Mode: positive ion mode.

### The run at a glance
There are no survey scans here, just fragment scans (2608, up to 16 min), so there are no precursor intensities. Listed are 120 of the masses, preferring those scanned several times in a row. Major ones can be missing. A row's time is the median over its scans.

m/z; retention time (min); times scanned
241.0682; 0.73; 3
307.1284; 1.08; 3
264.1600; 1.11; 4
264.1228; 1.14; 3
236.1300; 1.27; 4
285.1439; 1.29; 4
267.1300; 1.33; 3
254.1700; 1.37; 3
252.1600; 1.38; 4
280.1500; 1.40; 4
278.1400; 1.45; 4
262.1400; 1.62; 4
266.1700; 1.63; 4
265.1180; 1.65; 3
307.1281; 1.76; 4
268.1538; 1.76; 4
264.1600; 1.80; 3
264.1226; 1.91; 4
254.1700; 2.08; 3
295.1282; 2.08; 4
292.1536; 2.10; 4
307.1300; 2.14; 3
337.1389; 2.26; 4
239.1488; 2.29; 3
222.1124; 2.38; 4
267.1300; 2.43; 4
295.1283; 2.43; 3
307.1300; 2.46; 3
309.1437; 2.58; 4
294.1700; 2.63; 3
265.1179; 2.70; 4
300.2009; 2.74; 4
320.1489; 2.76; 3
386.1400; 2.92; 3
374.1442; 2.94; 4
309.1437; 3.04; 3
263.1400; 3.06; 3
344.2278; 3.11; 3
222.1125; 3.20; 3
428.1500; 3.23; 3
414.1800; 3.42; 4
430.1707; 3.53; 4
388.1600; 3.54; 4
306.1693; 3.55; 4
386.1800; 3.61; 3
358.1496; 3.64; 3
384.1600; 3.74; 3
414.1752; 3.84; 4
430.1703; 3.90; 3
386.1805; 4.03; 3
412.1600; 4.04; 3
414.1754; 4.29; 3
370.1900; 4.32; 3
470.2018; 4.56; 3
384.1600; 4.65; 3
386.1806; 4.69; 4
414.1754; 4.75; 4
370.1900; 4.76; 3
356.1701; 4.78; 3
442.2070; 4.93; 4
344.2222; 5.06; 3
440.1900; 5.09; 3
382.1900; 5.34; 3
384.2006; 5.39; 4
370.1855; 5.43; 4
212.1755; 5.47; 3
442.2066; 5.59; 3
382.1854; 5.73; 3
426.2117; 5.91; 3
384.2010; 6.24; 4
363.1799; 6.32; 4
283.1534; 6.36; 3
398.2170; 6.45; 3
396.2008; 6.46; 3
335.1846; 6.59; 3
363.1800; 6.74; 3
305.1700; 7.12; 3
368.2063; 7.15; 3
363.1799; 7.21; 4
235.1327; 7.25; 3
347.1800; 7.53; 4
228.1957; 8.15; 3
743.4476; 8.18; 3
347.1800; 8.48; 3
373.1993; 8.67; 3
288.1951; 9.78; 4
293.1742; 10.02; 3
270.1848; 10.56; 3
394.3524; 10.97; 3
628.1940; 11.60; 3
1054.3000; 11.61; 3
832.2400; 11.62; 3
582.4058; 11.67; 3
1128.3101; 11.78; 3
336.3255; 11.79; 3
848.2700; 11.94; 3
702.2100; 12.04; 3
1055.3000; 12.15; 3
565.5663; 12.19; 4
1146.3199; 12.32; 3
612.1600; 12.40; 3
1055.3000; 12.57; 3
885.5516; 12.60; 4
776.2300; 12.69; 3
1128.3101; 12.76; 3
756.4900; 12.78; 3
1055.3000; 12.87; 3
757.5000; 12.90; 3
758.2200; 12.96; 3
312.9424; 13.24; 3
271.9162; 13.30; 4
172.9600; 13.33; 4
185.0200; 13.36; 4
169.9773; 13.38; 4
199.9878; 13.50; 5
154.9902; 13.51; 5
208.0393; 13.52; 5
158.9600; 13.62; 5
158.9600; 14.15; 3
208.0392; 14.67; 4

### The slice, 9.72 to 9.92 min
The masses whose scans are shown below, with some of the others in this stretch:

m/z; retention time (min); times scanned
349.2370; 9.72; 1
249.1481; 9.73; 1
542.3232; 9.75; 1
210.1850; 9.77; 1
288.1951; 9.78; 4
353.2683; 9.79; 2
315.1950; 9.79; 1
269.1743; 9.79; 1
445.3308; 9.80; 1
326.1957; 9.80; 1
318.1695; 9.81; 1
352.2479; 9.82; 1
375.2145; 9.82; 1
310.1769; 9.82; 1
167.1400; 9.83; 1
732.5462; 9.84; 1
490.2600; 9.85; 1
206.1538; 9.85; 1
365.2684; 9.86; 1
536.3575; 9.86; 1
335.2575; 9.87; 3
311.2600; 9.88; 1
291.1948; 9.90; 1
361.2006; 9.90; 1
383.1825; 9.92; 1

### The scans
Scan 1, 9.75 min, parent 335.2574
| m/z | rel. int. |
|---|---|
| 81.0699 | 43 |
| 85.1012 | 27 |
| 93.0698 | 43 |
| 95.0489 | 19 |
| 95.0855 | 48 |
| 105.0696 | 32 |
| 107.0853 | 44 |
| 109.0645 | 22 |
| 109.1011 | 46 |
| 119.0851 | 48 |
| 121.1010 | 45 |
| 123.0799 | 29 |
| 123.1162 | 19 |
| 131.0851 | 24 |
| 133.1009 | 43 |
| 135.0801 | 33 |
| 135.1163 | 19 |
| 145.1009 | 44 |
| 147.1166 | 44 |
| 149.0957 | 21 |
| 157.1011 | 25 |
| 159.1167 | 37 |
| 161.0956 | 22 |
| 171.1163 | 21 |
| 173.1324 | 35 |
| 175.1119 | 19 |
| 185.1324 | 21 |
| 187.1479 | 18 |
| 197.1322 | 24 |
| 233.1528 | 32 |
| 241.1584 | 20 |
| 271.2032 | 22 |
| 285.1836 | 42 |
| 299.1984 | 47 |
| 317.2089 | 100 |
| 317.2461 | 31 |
The ion is C21H35O3+. Confidence 1.00.
Annotated peaks: 81.0699 C6H9+ | 85.1012 C6H13+ | 93.0698 C7H9+ | 95.0489 C6H7O+ | 95.0855 C7H11+ | 105.0696 C8H9+ | 107.0853 C8H11+ | 109.0645 C7H9O+ | 109.1011 C8H13+ | 119.0851 C9H11+ | 121.1010 C9H13+ | 123.0799 C8H11O+ | 123.1162 C9H15+ | 131.0851 C10H11+ | 135.0801 C9H11O+ | 135.1163 C10H15+ | 147.1166 C11H15+ loss of C10H20O3 | 149.0957 C10H13O+ loss of C11H22O2 | 157.1011 C12H13+ | 159.1167 C12H15+ loss of C9H20O3 | 161.0956 C11H13O+ loss of C10H22O2 | 171.1163 C13H15+ | 173.1324 C13H17+ loss of C8H18O3 | 175.1119 C12H15O+ loss of C9H20O2 | 187.1479 C14H19+ loss of C7H16O3 | 233.1528 C15H21O2+ loss of C6H14O | 317.2461 C21H33O2+ loss of H2O

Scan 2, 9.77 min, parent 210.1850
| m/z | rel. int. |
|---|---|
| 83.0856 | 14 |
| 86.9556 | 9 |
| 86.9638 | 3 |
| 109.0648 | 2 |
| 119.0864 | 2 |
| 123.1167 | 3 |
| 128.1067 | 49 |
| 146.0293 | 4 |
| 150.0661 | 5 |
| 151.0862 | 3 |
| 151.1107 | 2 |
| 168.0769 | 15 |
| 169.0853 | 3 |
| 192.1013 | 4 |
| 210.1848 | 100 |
The ion is C13H24NO+. A better scan would help confirm this. Confidence 0.98.
Annotated peaks: 83.0856 C6H11+ loss of C7H13NO | 109.0648 C7H9O+ loss of C6H15N | 123.1167 C9H15+ loss of C4H9NO | 128.1067 C7H14NO+ loss of C6H10 | 151.1107 C10H15O+ loss of C3H9N | 210.1848 C13H24NO+ precursor

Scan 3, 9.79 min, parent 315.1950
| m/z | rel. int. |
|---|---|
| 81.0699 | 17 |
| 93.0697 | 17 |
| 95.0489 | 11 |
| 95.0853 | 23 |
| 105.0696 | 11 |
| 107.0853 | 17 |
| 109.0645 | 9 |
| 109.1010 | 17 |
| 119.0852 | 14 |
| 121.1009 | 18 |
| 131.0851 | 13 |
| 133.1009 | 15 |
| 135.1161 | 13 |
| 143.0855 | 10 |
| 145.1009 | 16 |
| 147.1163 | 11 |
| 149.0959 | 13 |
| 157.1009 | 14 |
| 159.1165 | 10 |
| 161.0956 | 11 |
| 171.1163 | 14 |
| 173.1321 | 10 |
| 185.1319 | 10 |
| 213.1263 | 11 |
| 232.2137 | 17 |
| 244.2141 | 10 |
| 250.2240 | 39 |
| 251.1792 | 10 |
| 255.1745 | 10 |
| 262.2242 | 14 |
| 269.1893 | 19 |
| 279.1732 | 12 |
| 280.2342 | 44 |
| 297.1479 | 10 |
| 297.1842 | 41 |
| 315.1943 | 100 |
The ion is C20H27O3+. Confidence 1.00.
Annotated peaks: 81.0699 C6H9+ | 93.0697 C7H9+ | 95.0489 C6H7O+ | 95.0853 C7H11+ | 105.0696 C8H9+ | 107.0853 C8H11+ | 109.0645 C7H9O+ | 109.1010 C8H13+ | 119.0852 C9H11+ loss of C11H16O3 | 121.1009 C9H13+ loss of C11H14O3 | 131.0851 C10H11+ loss of C10H16O3 | 135.1161 C10H15+ loss of C10H12O3 | 143.0855 C11H11+ loss of C9H16O3 | 147.1163 C11H15+ loss of C9H12O3 | 149.0959 C10H13O+ loss of C10H14O2 | 157.1009 C12H13+ loss of C8H14O3 | 159.1165 C12H15+ loss of C8H12O3 | 161.0956 C11H13O+ loss of C9H14O2 | 171.1163 C13H15+ loss of C7H12O3 | 173.1321 C13H17+ loss of C7H10O3 | 185.1319 C14H17+ loss of C6H10O3 | 213.1263 C15H17O+ loss of C5H10O2 | 251.1792 C19H23+ loss of CH2O2 + H2O | 255.1745 C18H23O+ loss of C2H4O2 | 269.1893 C19H25O+ loss of CH2O2 | 279.1732 C20H23O+ loss of 2 H2O | 297.1842 C20H25O2+ loss of H2O | 315.1943 C20H27O3+ precursor

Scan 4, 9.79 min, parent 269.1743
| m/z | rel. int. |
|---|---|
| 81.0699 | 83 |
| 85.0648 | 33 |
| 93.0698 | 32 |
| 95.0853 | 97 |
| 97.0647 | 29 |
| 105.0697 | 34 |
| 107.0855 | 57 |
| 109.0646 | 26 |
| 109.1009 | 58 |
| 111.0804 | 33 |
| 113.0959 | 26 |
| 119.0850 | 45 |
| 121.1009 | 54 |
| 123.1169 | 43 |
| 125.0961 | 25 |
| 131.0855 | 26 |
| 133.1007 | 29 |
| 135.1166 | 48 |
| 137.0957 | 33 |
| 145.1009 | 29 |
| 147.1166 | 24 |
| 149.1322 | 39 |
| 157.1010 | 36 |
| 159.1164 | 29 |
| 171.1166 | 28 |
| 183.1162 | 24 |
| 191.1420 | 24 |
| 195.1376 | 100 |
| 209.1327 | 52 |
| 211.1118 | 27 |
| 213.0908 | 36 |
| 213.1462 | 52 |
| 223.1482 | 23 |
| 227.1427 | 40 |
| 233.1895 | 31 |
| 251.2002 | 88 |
The ion is C15H25O4+. A better scan would help confirm this. Confidence 0.97.
Annotated peaks: 81.0699 C6H9+ loss of C9H16O4 | 85.0648 C5H9O+ loss of C10H16O3 | 93.0698 C7H9+ loss of C8H16O4 | 95.0853 C7H11+ loss of C8H14O4 | 97.0647 C6H9O+ loss of C9H16O3 | 105.0697 C8H9+ loss of C7H16O4 | 107.0855 C8H11+ loss of C7H14O4 | 109.0646 C7H9O+ loss of C8H16O3 | 109.1009 C8H13+ loss of C7H12O4 | 111.0804 C7H11O+ loss of C8H14O3 | 113.0959 C7H13O+ loss of C8H12O3 | 119.0850 C9H11+ loss of C6H14O4 | 121.1009 C9H13+ loss of C6H12O4 | 123.1169 C9H15+ loss of C6H10O4 | 125.0961 C8H13O+ loss of C7H12O3 | 131.0855 C10H11+ | 135.1166 C10H15+ loss of C5H10O4 | 137.0957 C9H13O+ loss of C6H12O3 | 147.1166 C11H15+ loss of C4H10O4 | 149.1322 C11H17+ loss of C4H8O4 | 157.1010 C12H13+ | 159.1164 C12H15+ | 171.1166 C13H15+ | 183.1162 C14H15+ | 191.1420 C13H19O+ loss of C2H6O3 | 195.1376 C12H19O2+ loss of C3H6O2

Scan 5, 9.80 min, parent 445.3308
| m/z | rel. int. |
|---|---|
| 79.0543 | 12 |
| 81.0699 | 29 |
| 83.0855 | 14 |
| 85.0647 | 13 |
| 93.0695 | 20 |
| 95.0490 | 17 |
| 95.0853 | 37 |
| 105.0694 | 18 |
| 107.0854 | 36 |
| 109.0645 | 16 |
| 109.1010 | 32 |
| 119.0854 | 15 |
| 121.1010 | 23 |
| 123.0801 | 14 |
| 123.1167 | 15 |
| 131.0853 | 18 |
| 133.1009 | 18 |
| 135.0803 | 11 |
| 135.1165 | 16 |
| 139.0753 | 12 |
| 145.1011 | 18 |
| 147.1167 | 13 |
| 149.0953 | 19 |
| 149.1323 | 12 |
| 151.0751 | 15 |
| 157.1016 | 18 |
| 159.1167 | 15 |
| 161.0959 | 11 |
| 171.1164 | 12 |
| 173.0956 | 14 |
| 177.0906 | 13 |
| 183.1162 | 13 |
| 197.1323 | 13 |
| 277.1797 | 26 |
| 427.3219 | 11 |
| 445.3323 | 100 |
The ion is C28H45O4+. Confidence 1.00.
Annotated peaks: 79.0543 C6H7+ | 81.0699 C6H9+ | 83.0855 C6H11+ | 85.0647 C5H9O+ | 93.0695 C7H9+ | 95.0490 C6H7O+ | 95.0853 C7H11+ | 105.0694 C8H9+ | 107.0854 C8H11+ | 109.0645 C7H9O+ | 109.1010 C8H13+ | 119.0854 C9H11+ | 121.1010 C9H13+ | 123.0801 C8H11O+ | 123.1167 C9H15+ | 131.0853 C10H11+ | 135.0803 C9H11O+ | 135.1165 C10H15+ | 139.0753 C8H11O2+ | 147.1167 C11H15+ | 149.0953 C10H13O+ | 149.1323 C11H17+ | 151.0751 C9H11O2+ | 157.1016 C12H13+ | 159.1167 C12H15+ | 161.0959 C11H13O+ | 171.1164 C13H15+ | 173.0956 C12H13O+ | 177.0906 C11H13O2+ | 183.1162 C14H15+ | 197.1323 C15H17+ | 277.1797 C17H25O3+ loss of C11H20O | 445.3323 C28H45O4+ precursor

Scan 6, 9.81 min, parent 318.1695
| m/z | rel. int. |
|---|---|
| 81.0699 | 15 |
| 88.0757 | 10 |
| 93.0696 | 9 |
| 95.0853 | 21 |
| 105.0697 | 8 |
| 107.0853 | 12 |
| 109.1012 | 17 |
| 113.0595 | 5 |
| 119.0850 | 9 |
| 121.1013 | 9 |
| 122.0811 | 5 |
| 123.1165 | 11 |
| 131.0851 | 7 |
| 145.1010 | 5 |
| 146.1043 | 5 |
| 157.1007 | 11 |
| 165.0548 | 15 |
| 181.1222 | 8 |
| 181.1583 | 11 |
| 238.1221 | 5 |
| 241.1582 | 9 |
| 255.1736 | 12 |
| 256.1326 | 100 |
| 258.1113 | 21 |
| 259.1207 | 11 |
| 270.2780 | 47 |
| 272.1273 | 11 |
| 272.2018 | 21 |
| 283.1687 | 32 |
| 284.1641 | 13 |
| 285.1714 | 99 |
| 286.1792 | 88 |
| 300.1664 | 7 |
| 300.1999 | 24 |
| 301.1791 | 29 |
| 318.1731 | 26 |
Best ion formula, uncertain: C18H24NO4+.

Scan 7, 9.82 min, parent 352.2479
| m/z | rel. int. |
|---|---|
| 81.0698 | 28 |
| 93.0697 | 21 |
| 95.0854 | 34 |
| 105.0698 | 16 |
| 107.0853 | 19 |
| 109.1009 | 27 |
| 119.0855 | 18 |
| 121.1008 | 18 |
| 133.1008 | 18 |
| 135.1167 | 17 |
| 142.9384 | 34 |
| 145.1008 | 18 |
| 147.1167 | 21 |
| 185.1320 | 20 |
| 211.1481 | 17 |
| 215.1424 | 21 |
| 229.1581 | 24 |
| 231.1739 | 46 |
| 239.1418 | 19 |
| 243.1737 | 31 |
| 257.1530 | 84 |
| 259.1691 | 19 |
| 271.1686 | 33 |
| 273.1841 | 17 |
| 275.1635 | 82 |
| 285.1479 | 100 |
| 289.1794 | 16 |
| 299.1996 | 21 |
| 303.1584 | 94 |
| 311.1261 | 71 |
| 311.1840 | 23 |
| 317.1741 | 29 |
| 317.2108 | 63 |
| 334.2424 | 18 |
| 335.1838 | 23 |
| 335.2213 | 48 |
Likely formula C20H30O4 ([M+NH4]+, ion C20H34NO4+). Confidence 0.85.
Annotated peaks: 81.0698 C6H9+ | 93.0697 C7H9+ | 95.0854 C7H11+ | 105.0698 C8H9+ | 107.0853 C8H11+ | 109.1009 C8H13+ | 119.0855 C9H11+ | 121.1008 C9H13+ | 135.1167 C10H15+ | 147.1167 C11H15+ | 185.1320 C14H17+ | 231.1739 C16H23O+ loss of C4H11NO3 | 239.1418 C17H19O+ | 243.1737 C17H23O+ | 257.1530 C17H21O2+ | 259.1691 C17H23O2+ | 271.1686 C18H23O2+ | 273.1841 C18H25O2+ | 275.1635 C17H23O3+ | 289.1794 C18H25O3+ | 299.1996 C20H27O2+ loss of 2 H2O + NH3 | 317.2108 C20H29O3+ loss of H2O + NH3 | 335.2213 C20H31O4+ loss of NH3

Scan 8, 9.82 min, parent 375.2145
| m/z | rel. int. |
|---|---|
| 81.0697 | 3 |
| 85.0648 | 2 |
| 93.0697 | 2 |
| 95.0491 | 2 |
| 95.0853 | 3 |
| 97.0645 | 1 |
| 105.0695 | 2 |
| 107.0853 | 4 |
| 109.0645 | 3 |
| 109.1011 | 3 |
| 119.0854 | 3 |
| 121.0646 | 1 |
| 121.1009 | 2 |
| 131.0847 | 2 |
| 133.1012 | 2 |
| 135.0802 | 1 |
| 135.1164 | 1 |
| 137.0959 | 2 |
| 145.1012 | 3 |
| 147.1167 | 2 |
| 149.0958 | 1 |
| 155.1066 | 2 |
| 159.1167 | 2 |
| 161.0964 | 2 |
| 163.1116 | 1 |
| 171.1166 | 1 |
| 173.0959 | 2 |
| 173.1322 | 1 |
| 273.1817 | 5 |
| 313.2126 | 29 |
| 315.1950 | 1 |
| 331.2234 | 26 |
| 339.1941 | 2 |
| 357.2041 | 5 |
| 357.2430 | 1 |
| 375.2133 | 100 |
Likely formula C20H32O5 ([M+Na]+, ion C20H32NaO5+). Confidence 0.93.
Chance of each structure for C20H32O5 [M+Na]+: Neorustmicin D, CCC1OC(=O)C(C)C(O)C(=O)CC(C)=CC(C)C(O)C(C)=CC1C: 15% | Narbonolide, CCC1OC(=O)C(C)C(=O)C(C)C(O)C(C)CC(C)C(=O)C=CC1C: 8% | Neorustmicin C, CCC1OC(=O)C(C)C(O)C(C)=CC(=O)CC(C)C(O)C(C)=CC1C: 7% | something else: 70%
Annotated peaks: 81.0697 C6H9+ | 85.0648 C5H9O+ | 93.0697 C7H9+ | 95.0491 C6H7O+ | 95.0853 C7H11+ | 97.0645 C6H9O+ | 105.0695 C8H9+ | 107.0853 C8H11+ | 109.0645 C7H9O+ | 109.1011 C8H13+ | 119.0854 C9H11+ | 121.0646 C8H9O+ | 121.1009 C9H13+ | 131.0847 C10H11+ | 135.0802 C9H11O+ | 135.1164 C10H15+ | 137.0959 C9H13O+ | 147.1167 C11H15+ | 149.0958 C10H13O+ | 155.1066 C9H15O2+ | 159.1167 C12H15+ | 161.0964 C11H13O+ | 163.1116 C11H15O+ | 171.1166 C13H15+ | 173.0959 C12H13O+ | 173.1322 C13H17+ | 273.1817 C16H26NaO2+ loss of C4H6O3 | 313.2126 C19H30NaO2+ loss of CH2O3 | 315.1950 C20H27O3+ | 331.2234 C19H32NaO3+ loss of CO2 | 357.2041 C20H30NaO4+ loss of H2O | 375.2133 C20H32NaO5+ precursor

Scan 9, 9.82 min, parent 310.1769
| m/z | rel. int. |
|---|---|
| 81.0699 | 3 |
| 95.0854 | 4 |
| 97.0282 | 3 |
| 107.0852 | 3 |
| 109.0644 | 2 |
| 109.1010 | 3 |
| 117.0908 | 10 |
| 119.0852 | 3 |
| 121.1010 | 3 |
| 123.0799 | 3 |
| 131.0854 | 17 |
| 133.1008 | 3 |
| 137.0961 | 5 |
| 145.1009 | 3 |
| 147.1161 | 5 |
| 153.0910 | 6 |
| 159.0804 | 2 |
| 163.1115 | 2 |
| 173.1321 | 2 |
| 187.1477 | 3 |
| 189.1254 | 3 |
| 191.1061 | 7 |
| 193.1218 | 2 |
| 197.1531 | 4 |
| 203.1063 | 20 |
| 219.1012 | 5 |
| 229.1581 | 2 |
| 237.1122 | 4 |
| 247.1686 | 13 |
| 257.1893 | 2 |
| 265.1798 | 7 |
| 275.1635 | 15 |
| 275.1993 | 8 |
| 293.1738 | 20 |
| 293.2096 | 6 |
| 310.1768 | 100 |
Best ion formula, uncertain: C18H25NNaO2+. This ion alone may not settle the call. Confidence 0.83.
Annotated peaks: 81.0699 C6H9+ | 95.0854 C7H11+ | 97.0282 C5H5O2+ | 107.0852 C8H11+ | 109.0644 C7H9O+ | 109.1010 C8H13+ | 117.0908 C6H13O2+ loss of C12H12NNa | 119.0852 C9H11+ loss of C9H14NNaO2 | 121.1010 C9H13+ loss of C9H12NNaO2 | 123.0799 C8H11O+ loss of C10H14NNaO | 131.0854 C10H11+ loss of C8H14NNaO2 | 137.0961 C9H13O+ loss of C9H12NNaO | 147.1161 C11H15+ loss of C7H10NNaO2 | 153.0910 C9H13O2+ loss of C9H12NNa | 159.0804 C11H11O+ loss of C7H14NNaO | 163.1115 C11H15O+ loss of C7H10NNaO | 173.1321 C13H17+ loss of C5H8NNaO2 | 187.1477 C14H19+ loss of C4H6NNaO2 | 189.1254 C11H18NaO+ loss of C7H7NO | 191.1061 C12H15O2+ loss of C6H10NNa | 193.1218 C12H17O2+ loss of C6H8NNa | 197.1531 C12H21O2+ loss of C6H4NNa | 203.1063 C13H15O2+ loss of C5H10NNa | 229.1581 C16H21O+ loss of C2H4NNaO | 237.1122 C14H16NNaO+• | 247.1686 C16H23O2+ loss of C2H2NNa | 257.1893 C18H25O+ loss of NNaO | 265.1798 C17H24NNa+• | 293.1738 C18H24NNaO+• | 310.1768 C18H25NNaO2+ precursor

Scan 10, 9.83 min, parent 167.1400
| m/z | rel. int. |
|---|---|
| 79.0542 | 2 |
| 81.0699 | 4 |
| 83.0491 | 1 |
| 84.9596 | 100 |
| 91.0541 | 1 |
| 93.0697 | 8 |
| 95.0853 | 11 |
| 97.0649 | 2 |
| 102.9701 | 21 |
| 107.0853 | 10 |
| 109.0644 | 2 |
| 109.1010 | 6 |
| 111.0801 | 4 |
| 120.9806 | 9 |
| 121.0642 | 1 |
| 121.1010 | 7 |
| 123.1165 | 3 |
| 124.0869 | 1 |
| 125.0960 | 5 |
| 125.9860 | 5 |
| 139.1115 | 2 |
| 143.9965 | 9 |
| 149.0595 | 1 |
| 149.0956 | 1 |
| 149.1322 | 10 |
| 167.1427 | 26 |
Best ion formula, uncertain: C11H19O+. Some main peaks are unassigned, so the spectrum may be mixed.

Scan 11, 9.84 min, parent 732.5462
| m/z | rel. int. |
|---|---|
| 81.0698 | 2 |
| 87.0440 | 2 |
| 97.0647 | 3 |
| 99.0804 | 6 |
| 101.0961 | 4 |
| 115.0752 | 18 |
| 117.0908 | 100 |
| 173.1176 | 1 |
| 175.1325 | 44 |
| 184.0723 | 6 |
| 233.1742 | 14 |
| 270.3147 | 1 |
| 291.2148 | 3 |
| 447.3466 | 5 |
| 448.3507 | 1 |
[M+NH4]+ of C36H74O13, probably PPG (12), CC(O)COC(C)COC(C)COC(C)COC(C)COC(C)COC(C)COC(C)COC(C)COC(C)COC(C)COC(C)CO. Confidence 0.89. Class: Organooxygen compounds.
Chance of each structure for C36H74O13 [M+NH4]+: PPG (12), CC(O)COC(C)COC(C)COC(C)COC(C)COC(C)COC(C)COC(C)COC(C)COC(C)COC(C)COC(C)CO: 89% | something else: 11%
Annotated peaks: 99.0804 C6H11O+ | 101.0961 C6H13O+ | 115.0752 C6H11O2+ | 117.0908 C6H13O2+ | 175.1325 C9H19O3+ | 233.1742 C12H25O4+

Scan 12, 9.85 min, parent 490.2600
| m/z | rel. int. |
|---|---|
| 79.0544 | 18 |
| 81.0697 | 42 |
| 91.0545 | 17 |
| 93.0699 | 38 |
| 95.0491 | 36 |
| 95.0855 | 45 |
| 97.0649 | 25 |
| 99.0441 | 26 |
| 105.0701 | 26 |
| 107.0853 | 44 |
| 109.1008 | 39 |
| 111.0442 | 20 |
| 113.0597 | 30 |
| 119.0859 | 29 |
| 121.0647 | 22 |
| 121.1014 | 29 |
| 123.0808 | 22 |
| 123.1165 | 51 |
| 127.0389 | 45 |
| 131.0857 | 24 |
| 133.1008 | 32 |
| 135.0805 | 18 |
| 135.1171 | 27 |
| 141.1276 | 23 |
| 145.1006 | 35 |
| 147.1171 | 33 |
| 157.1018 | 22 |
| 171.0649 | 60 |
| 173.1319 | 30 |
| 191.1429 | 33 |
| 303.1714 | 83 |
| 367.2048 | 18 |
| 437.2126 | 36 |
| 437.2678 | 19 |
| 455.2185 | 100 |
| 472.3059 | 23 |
Small ions: 173.1319 C13H17+, 171.0649 C8H11O4+, 147.1171 C11H15+, 141.1276 C9H17O+, 135.1171 C10H15+, 135.0805 C9H11O+, 131.0857 C10H11+, 127.0389 C6H7O3+, 123.1165 C9H15+, 123.0808 C8H11O+, 121.1014 C9H13+, 121.0647 C8H9O+, 119.0859 C9H11+, 113.0597 C6H9O2+, 111.0442 C6H7O2+, 109.1008 C8H13+, 107.0853 C8H11+, 105.0701 C8H9+, 99.0441 C5H7O2+, 97.0649 C6H9O+, 95.0855 C7H11+, 95.0491 C6H7O+, 93.0699 C7H9+, 91.0545 C7H7+, 81.0697 C6H9+, 79.0544 C6H7+. Possible markers: 91.0545 (benzyl or tropylium). No formula scored well. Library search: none.

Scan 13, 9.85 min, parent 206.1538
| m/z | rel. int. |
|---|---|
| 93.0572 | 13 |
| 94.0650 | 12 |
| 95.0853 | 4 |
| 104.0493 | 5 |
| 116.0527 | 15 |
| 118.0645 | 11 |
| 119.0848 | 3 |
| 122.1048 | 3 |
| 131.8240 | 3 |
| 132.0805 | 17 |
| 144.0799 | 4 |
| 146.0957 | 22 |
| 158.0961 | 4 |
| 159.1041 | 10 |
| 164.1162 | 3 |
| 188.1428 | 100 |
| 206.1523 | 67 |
Likely formula C13H19NO ([M+H]+, ion C13H20NO+). Confidence 0.97.
Annotated peaks: 93.0572 C6H7N+• | 94.0650 C6H8N+ loss of C7H12O | 104.0493 C7H6N+ loss of C6H14O | 118.0645 C8H8N+ loss of C5H12O | 132.0805 C9H10N+ loss of C4H10O | 146.0957 C10H12N+ loss of C3H8O | 158.0961 C11H12N+ | 159.1041 C11H13N+• | 188.1428 C13H18N+ loss of H2O | 206.1523 C13H20NO+ precursor

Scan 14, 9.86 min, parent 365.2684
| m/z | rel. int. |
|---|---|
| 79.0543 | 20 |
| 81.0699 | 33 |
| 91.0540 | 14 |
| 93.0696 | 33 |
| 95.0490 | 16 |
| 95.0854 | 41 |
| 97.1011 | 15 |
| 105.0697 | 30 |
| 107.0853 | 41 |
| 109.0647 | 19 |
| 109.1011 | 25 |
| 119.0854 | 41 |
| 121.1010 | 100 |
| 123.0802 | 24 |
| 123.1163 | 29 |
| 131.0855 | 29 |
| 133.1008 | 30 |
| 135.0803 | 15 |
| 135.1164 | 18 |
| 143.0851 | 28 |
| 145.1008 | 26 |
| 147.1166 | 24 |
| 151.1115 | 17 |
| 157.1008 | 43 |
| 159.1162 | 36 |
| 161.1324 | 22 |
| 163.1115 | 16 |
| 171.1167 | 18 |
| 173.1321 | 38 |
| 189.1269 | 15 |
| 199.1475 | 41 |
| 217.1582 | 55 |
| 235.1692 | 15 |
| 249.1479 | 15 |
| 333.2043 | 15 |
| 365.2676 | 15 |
Likely formula C22H36O4 ([M+H]+, ion C22H37O4+). Confidence 0.81.
Annotated peaks: 79.0543 C6H7+ | 81.0699 C6H9+ | 91.0540 C7H7+ | 93.0696 C7H9+ | 95.0490 C6H7O+ | 95.0854 C7H11+ | 97.1011 C7H13+ | 105.0697 C8H9+ | 107.0853 C8H11+ | 109.0647 C7H9O+ | 109.1011 C8H13+ | 119.0854 C9H11+ | 121.1010 C9H13+ | 123.0802 C8H11O+ | 123.1163 C9H15+ | 131.0855 C10H11+ | 135.0803 C9H11O+ | 135.1164 C10H15+ | 143.0851 C11H11+ | 147.1166 C11H15+ | 151.1115 C10H15O+ | 157.1008 C12H13+ | 159.1162 C12H15+ | 161.1324 C12H17+ | 163.1115 C11H15O+ | 171.1167 C13H15+ | 173.1321 C13H17+ loss of C9H20O4 | 189.1269 C13H17O+ loss of C9H20O3 | 199.1475 C15H19+ | 217.1582 C15H21O+ loss of C7H16O3 | 235.1692 C15H23O2+ loss of C7H14O2 | 249.1479 C15H21O3+ loss of C7H16O | 365.2676 C22H37O4+ precursor

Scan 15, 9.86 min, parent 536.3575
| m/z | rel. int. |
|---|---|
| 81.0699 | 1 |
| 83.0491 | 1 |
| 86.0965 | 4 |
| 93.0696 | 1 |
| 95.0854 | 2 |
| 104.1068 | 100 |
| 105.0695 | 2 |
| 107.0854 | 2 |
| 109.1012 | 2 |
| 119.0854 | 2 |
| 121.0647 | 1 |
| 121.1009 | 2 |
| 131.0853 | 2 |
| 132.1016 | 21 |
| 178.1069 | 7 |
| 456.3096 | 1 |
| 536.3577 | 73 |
The ion is C30H50NO7+. A better scan would help confirm this. Confidence 0.97.
Annotated peaks: 104.1068 C5H14NO+ | 132.1016 C6H14NO2+ | 178.1069 C7H16NO4+ | 536.3577 C30H50NO7+ precursor

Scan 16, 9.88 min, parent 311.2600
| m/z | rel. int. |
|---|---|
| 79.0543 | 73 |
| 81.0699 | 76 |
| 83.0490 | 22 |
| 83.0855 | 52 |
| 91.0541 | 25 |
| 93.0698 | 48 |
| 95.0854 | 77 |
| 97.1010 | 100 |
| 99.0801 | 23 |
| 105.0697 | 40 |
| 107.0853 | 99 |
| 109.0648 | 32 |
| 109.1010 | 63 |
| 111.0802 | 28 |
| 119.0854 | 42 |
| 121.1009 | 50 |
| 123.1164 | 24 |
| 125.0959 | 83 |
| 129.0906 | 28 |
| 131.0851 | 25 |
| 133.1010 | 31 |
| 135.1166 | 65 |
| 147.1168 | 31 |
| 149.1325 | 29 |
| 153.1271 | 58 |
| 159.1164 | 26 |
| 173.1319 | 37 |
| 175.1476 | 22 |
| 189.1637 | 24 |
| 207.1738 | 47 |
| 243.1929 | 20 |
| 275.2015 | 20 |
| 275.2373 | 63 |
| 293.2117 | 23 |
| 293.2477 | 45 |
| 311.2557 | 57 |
Small ions: 149.1325 C11H17+, 111.0802 C7H11O+, 109.1010 C8H13+, 109.0648 C7H9O+, 107.0853 C8H11+, 105.0697 C8H9+, 99.0801 C6H11O+, 97.1010 C7H13+, 95.0854 C7H11+, 93.0698 C7H9+, 91.0541 C7H7+, 83.0855 C6H11+, 83.0490 C5H7O+, 81.0699 C6H9+, 79.0543 C6H7+. Possible markers: 91.0541 (benzyl or tropylium). No formula scored well. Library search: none.

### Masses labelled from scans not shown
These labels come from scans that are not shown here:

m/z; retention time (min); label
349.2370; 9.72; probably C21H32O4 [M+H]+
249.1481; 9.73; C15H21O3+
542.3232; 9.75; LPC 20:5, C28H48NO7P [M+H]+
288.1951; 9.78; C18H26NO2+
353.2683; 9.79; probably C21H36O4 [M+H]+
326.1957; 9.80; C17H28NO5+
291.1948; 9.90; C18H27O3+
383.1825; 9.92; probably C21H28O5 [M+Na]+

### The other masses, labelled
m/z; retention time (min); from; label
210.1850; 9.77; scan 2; probably C13H24NO+
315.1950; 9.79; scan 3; C20H27O3+
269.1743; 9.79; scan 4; probably C15H25O4+
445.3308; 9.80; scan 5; C28H45O4+
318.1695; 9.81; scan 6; tentatively C18H24NO4+
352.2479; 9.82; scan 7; probably C20H30O4 [M+NH4]+
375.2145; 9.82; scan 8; probably C20H32O5 [M+Na]+
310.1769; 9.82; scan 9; tentatively C18H25NNaO2+
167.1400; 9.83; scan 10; tentatively C11H19O+ (the spectrum may be mixed)
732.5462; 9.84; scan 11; likely PPG (12), C36H74O13 [M+NH4]+, usually a lab contaminant
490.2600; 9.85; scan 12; unassigned
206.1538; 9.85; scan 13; probably C13H19NO [M+H]+
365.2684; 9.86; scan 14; probably C22H36O4 [M+H]+
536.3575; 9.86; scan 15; probably C30H50NO7+
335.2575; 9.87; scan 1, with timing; probably [M+H-H2O]+ of the molecule that gives 353.2683 (C21H36O4)
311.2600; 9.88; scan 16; unassigned
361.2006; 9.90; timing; probably [M+H]+ of the molecule that gives 383.1825 (C21H28O5)

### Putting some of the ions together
- At 9.79 min, 2 masses probably come from one molecule, C21H36O4: 353.2683 [M+H]+ and 335.2575 [M+H-H2O]+.
- At 9.92 min, 2 masses probably come from one molecule, C21H28O5: 383.1825 [M+Na]+ and 361.2006 [M+H]+.